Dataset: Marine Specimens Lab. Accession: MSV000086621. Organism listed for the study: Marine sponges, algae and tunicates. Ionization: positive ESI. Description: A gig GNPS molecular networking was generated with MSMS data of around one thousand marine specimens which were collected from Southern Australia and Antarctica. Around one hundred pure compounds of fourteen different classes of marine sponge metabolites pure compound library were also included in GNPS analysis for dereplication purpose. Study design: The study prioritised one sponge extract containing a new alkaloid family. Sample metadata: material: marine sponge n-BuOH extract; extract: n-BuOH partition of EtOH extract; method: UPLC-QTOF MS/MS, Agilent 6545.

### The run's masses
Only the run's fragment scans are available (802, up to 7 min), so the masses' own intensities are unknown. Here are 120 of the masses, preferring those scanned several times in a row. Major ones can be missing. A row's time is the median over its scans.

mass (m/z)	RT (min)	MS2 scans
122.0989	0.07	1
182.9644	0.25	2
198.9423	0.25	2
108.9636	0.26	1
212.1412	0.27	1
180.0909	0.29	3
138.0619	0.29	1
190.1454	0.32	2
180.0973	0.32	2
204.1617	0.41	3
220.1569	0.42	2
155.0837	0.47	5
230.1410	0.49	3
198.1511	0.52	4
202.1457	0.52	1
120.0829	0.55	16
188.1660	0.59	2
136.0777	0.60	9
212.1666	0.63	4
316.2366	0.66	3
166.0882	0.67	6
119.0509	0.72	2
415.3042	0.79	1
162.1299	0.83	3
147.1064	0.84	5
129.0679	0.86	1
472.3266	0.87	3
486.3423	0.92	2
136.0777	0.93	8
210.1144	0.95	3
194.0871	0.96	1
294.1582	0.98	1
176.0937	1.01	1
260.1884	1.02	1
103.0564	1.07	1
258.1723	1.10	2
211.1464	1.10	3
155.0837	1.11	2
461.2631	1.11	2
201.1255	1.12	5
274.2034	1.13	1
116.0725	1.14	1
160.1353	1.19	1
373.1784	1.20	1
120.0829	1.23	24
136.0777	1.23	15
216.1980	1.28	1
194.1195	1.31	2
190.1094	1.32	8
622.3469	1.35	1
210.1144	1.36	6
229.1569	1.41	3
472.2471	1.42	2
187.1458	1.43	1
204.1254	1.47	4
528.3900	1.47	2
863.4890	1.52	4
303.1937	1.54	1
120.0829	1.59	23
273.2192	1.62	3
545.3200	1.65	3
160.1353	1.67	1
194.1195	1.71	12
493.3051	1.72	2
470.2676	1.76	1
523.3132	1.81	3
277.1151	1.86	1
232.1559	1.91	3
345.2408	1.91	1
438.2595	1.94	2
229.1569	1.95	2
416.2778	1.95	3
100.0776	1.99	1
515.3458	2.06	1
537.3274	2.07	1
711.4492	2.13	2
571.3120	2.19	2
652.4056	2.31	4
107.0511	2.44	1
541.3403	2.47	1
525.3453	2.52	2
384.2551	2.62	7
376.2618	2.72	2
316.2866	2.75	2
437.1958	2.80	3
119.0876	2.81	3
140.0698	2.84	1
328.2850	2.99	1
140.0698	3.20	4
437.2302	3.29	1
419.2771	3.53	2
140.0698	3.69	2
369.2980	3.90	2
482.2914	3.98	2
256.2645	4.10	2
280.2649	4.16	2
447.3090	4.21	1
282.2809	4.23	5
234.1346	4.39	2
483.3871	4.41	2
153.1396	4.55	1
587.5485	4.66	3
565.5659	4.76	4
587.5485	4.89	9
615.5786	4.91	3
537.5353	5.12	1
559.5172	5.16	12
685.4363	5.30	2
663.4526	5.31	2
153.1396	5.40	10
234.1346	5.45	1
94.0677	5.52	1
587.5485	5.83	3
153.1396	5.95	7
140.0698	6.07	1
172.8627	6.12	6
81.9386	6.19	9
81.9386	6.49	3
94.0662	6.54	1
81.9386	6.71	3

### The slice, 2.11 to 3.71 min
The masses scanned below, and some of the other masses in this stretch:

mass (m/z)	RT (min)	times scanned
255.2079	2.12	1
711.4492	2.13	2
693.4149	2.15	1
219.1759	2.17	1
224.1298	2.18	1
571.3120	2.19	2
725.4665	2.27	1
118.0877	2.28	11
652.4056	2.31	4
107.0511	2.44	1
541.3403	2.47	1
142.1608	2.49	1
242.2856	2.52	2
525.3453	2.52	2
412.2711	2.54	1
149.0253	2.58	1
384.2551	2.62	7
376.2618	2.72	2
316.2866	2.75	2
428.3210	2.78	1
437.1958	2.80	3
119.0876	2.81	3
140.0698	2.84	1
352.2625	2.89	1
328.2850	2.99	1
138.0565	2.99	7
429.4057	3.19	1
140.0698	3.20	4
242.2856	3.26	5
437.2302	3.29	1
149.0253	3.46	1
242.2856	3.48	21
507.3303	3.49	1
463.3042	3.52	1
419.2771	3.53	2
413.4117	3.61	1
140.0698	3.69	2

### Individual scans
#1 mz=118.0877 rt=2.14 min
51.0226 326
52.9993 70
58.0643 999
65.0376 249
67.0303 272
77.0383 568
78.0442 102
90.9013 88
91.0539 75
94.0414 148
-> Unassigned.

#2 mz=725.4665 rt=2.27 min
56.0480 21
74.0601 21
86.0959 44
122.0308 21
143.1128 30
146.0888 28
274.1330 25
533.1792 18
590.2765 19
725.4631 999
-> Fragments with one fitting formula: 86.0959 C5H12N+, 74.0601 C3H8NO+, 56.0480 C3H6N+.

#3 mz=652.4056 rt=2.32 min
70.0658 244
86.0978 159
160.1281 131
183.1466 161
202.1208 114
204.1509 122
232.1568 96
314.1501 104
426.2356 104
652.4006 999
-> Fragments with one fitting formula: 70.0658 C4H8N+.

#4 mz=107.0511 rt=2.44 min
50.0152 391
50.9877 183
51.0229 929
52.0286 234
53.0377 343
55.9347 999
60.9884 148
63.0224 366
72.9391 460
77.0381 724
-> Neutral losses: C4H8 to 50.9877. Fragments with one fitting formula: 51.0229 C4H3+.

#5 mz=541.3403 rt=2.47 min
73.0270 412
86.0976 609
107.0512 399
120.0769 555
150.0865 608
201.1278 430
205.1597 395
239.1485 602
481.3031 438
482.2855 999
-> Fragments with one fitting formula: 86.0976 C5H12N+, 73.0270 C3H5O2+. Tentative formulas, best first: C30H45N4O5+ 0.09.

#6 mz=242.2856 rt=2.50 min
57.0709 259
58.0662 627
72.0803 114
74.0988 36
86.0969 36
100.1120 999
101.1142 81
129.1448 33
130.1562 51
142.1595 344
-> [M]+ of C16H36N; best candidate, uncertain: Tetrabutylammonium, CCCC[N+](CCCC)(CCCC)CCCC. Class: Organonitrogen compounds.
Assigned peaks:
- 57.0709 = C4H9+ (C12H27N lost)
- 58.0662 = C3H8N+ (C13H28 lost)
- 72.0803 = C4H10N+ (C12H26 lost)
- 100.1120 = C6H14N+ (C10H22 lost)
- 142.1595 = C9H20N+ (C7H16 lost)
Ranked candidates for C16H36N [M]+:
- Tetrabutylammonium, CCCC[N+](CCCC)(CCCC)CCCC, p=58%
- none of these, p=42%

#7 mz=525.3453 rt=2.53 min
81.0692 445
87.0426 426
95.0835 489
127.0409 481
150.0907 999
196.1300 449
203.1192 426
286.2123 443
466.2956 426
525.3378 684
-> Fragments with one fitting formula: 87.0426 C4H7O2+.

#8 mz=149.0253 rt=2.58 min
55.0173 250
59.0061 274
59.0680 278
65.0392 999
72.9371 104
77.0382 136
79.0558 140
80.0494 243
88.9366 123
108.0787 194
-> Fragments with one fitting formula: 55.0173 C3H3O+.

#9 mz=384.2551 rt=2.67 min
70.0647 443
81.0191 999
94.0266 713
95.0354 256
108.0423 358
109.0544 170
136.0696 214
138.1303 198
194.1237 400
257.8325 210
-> Fragments with one fitting formula: 70.0647 C4H8N+.

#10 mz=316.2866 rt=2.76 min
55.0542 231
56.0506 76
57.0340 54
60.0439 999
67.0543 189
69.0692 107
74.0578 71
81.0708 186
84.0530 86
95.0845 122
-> Fragments with one fitting formula: 81.0708 C6H9+, 69.0692 C5H9+, 67.0543 C5H7+, 60.0439 C2H6NO+, 57.0340 C3H5O+, 56.0506 C3H6N+, 55.0542 C4H7+. Tentative formulas, best first: C18H38NO3+ 0.31.

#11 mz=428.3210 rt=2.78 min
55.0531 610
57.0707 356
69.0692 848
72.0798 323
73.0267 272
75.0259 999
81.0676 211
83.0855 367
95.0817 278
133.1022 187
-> Fragments with one fitting formula: 83.0855 C6H11+, 72.0798 C4H10N+, 69.0692 C5H9+, 57.0707 C4H9+, 55.0531 C4H7+.

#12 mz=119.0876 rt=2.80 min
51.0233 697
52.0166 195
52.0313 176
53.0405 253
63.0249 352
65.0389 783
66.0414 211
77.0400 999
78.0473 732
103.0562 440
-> Tentative composition C6H15S+. This spectrum alone may not be enough to confirm it. Much of the strong signal is not assigned to this ion.

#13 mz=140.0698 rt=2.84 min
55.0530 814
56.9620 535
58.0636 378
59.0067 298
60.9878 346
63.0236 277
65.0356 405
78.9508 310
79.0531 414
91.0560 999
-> Ion C7H10NO2+, likely [M+H]+ of C7H9NO2; structure open. Much of the strong signal is not assigned to this ion.

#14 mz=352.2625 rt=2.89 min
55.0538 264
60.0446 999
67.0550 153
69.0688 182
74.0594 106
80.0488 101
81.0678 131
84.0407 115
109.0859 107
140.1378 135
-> Tentative formulas, best first: C24H34NO+ 0.63. If right, neutral C24H33NO, [M+H]+. Under C24H34NO+: fragment formulas: 80.0488 C5H6N+, 74.0594 C3H8NO+, 69.0688 C5H9+, 67.0550 C5H7+, 60.0446 C2H6NO+, 55.0538 C4H7+.

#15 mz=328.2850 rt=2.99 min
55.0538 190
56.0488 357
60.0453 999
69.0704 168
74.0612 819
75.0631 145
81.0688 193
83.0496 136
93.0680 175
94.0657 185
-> Tentative composition C19H38NO3+.
Assigned peaks:
- 55.0538 = C4H7+
- 56.0488 = C3H6N+
- 60.0453 = C2H6NO+
- 69.0704 = C5H9+
- 74.0612 = C3H8NO+
- 81.0688 = C6H9+
- 83.0496 = C5H7O+
- 94.0657 = C6H8N+

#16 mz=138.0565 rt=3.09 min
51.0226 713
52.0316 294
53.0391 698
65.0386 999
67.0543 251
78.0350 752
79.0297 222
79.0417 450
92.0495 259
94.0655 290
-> Neutral losses: C2H4O2 to 78.0350. Fragments with one fitting formula: 94.0655 C6H8N+, 92.0495 C6H6N+, 67.0543 C5H7+, 65.0386 C5H5+, 53.0391 C4H5+.

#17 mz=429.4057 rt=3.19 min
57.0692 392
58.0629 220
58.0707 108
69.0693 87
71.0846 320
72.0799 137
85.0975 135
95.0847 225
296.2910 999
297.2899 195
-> Fragments with one fitting formula: 72.0799 C4H10N+, 71.0846 C5H11+, 69.0693 C5H9+, 57.0692 C4H9+.

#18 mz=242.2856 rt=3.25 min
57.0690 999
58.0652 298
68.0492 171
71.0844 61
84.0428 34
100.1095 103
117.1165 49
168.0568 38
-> The ion is C16H36N+. Class: Organonitrogen compounds.
Assigned peaks:
- 57.0690 = C4H9+ (C12H27N lost)
- 58.0652 = C3H8N+ (C13H28 lost)
- 71.0844 = C5H11+ (C11H25N lost)

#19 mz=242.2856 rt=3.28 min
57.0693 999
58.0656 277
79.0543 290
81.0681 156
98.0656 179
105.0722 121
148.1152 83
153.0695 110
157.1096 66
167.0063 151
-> The ion is C16H36N+. Class: Organonitrogen compounds. This scan alone may not settle the call.
Assigned peaks:
- 57.0693 = C4H9+ (C12H27N lost)
- 58.0656 = C3H8N+ (C13H28 lost)

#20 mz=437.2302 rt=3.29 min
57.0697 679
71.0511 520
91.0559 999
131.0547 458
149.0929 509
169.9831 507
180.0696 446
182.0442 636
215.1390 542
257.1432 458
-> Fragments with one fitting formula: 57.0697 C4H9+.

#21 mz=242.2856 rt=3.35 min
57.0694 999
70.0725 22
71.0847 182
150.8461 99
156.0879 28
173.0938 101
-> Tentative composition C16H36N+. Class: Organonitrogen compounds.
Assigned peaks:
- 57.0694 = C4H9+ (C12H27N lost)
- 71.0847 = C5H11+ (C11H25N lost)

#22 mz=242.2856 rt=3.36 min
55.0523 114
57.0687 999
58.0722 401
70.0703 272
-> Tentative composition C16H36N+. Class: Organonitrogen compounds. This scan alone may not settle the call.
Assigned peaks:
- 57.0687 = C4H9+ (C12H27N lost)

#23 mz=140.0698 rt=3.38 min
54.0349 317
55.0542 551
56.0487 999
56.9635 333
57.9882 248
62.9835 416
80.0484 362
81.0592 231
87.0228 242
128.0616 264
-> Ion C7H10NO2+, likely [M+H]+ of C7H9NO2; structure open.
Assigned peaks:
- 54.0349 = C3H4N+ (C4H6O2 lost)
- 55.0542 = C4H7+ (C3H3NO2 lost)
- 56.0487 = C3H6N+ (C4H4O2 lost)
- 80.0484 = C5H6N+ (C2H4O2 lost)

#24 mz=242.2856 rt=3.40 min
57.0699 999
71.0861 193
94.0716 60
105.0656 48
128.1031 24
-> The ion is C16H36N+. Class: Organonitrogen compounds.
Assigned peaks:
- 57.0699 = C4H9+ (C12H27N lost)
- 71.0861 = C5H11+ (C11H25N lost)

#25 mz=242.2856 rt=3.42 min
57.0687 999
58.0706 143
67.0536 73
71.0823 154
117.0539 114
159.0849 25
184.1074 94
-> Tentative composition C16H36N+. Class: Organonitrogen compounds. This scan alone may not settle the call.
Assigned peaks:
- 57.0687 = C4H9+ (C12H27N lost)

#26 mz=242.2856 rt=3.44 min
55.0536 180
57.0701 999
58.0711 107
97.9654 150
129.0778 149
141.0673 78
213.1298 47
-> Tentative composition C16H36N+. Class: Organonitrogen compounds. This scan alone may not settle the call.
Assigned peaks:
- 55.0536 = C4H7+
- 57.0701 = C4H9+ (C12H27N lost)

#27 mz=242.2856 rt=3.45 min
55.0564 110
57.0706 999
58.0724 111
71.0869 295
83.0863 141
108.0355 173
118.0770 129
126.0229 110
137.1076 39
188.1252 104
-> Tentative composition C16H36N+. Class: Organonitrogen compounds.
Assigned peaks:
- 57.0706 = C4H9+ (C12H27N lost)
- 71.0869 = C5H11+ (C11H25N lost)
- 83.0863 = C6H11+

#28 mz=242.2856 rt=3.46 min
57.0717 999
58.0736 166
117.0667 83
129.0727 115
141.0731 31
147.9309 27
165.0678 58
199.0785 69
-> The ion is C16H36N+. This scan alone may not settle the call. Much of the strong signal is not assigned to this ion.

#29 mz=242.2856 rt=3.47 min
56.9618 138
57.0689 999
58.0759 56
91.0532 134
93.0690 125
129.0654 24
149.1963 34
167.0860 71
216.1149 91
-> Tentative composition C16H36N+. This scan alone may not settle the call.
Assigned peaks:
- 57.0689 = C4H9+ (C12H27N lost)

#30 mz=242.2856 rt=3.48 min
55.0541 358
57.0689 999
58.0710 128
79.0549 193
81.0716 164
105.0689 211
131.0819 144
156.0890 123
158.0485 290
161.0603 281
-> The ion is C16H36N+. This scan alone may not settle the call.

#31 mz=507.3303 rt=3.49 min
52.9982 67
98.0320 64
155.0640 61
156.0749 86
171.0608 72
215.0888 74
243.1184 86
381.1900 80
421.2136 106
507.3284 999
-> Unassigned.

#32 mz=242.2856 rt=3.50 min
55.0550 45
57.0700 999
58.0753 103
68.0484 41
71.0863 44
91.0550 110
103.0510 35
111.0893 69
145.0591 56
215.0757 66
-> The ion is C16H36N+. Class: Organonitrogen compounds.
Assigned peaks:
- 55.0550 = C4H7+
- 57.0700 = C4H9+ (C12H27N lost)
- 71.0863 = C5H11+ (C11H25N lost)

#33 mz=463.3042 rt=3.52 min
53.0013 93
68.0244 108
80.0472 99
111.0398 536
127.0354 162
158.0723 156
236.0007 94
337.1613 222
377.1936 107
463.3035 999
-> Ion C27H43O6+, likely [M+H]+ of C27H42O6; structure open.

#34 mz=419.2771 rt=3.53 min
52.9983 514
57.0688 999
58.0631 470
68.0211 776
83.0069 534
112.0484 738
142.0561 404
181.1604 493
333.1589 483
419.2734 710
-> Tentative composition C23H40NaO5+. Another ion of the same compound would help confirm this. Much of the strong signal is not assigned to this ion.

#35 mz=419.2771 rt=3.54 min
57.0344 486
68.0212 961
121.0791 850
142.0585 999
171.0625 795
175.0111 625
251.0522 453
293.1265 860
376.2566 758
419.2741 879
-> Tentative composition C23H40NaO5+. Another ion of the same compound would help confirm this. Much of the strong signal is not assigned to this ion.

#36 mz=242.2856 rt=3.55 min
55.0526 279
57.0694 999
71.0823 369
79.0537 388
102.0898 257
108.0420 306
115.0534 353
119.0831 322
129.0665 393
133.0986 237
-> The ion is C16H36N+. This scan alone may not settle the call. Much of the strong signal is not assigned to this ion.

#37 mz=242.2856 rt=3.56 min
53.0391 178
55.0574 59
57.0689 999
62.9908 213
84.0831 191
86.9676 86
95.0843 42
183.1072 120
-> The ion is C16H36N+. Class: Organonitrogen compounds. This scan alone may not settle the call.
Assigned peaks:
- 57.0689 = C4H9+ (C12H27N lost)

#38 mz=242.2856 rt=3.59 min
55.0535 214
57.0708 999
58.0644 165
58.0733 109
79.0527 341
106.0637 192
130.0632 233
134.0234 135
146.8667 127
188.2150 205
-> Tentative composition C16H36N+. This scan alone may not settle the call.
Assigned peaks:
- 55.0535 = C4H7+
- 57.0708 = C4H9+ (C12H27N lost)
- 58.0644 = C3H8N+ (C13H28 lost)

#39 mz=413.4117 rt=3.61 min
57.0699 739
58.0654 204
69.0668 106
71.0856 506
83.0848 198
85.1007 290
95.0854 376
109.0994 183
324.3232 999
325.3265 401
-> Fragments with one fitting formula: 95.0854 C7H11+, 85.1007 C6H13+, 83.0848 C6H11+, 71.0856 C5H11+, 58.0654 C3H8N+, 57.0699 C4H9+.

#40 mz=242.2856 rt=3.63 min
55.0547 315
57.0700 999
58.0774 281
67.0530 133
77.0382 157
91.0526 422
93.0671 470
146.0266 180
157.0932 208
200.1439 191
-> The ion is C16H36N+. This scan alone may not settle the call.

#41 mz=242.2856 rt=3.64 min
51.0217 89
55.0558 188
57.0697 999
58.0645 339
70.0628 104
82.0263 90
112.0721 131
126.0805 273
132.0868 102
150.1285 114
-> The ion is C16H36N+. Class: Organonitrogen compounds. This scan alone may not settle the call.
Assigned peaks:
- 57.0697 = C4H9+ (C12H27N lost)
- 58.0645 = C3H8N+ (C13H28 lost)

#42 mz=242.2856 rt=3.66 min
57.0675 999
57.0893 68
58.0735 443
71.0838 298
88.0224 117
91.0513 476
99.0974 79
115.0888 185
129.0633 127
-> The ion is C16H36N+. This scan alone may not settle the call. Much of the strong signal is not assigned to this ion.

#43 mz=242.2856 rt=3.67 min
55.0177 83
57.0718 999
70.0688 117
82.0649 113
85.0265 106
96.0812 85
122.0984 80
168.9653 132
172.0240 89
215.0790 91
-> The ion is C16H36N+. This scan alone may not settle the call. Much of the strong signal is not assigned to this ion.

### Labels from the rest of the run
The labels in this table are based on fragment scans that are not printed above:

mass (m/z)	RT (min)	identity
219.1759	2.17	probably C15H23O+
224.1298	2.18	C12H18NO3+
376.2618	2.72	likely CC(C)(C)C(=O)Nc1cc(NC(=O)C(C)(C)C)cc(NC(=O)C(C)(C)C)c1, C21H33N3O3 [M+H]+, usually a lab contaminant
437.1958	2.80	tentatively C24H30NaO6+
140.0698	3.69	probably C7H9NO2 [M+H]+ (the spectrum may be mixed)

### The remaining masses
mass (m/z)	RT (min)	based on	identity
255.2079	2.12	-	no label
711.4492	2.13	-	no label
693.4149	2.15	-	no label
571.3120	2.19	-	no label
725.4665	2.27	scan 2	no label
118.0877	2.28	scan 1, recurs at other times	no label (perhaps background, or a peak's tail)
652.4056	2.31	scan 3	no label
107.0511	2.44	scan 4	no label
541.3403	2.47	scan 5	no label
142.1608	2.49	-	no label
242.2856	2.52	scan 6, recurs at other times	tentatively Tetrabutylammonium, C16H36N [M]+, usually a lab contaminant (perhaps background, or a peak's tail)
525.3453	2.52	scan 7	no label
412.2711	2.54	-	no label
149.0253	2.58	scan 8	no label
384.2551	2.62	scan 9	no label
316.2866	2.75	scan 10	no label
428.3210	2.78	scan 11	no label
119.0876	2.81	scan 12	tentatively C6H15S+ (the spectrum may be mixed)
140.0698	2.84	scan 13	probably C7H9NO2 [M+H]+ (the spectrum may be mixed)
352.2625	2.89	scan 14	no label
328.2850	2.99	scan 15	tentatively C19H38NO3+
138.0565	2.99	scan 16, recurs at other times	no label (perhaps background, or a peak's tail)
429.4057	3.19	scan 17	no label
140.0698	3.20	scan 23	probably C7H9NO2 [M+H]+
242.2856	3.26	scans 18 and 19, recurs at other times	C16H36N+ (perhaps background, or a peak's tail)
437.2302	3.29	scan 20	no label
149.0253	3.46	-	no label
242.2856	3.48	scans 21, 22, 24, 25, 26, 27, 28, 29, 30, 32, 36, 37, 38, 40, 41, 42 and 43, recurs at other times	tentatively C16H36N+ (perhaps background, or a peak's tail)
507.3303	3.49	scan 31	no label
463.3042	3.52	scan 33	probably C27H42O6 [M+H]+
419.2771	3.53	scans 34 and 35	tentatively C23H40NaO5+ (the spectrum may be mixed)
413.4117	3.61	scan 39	no label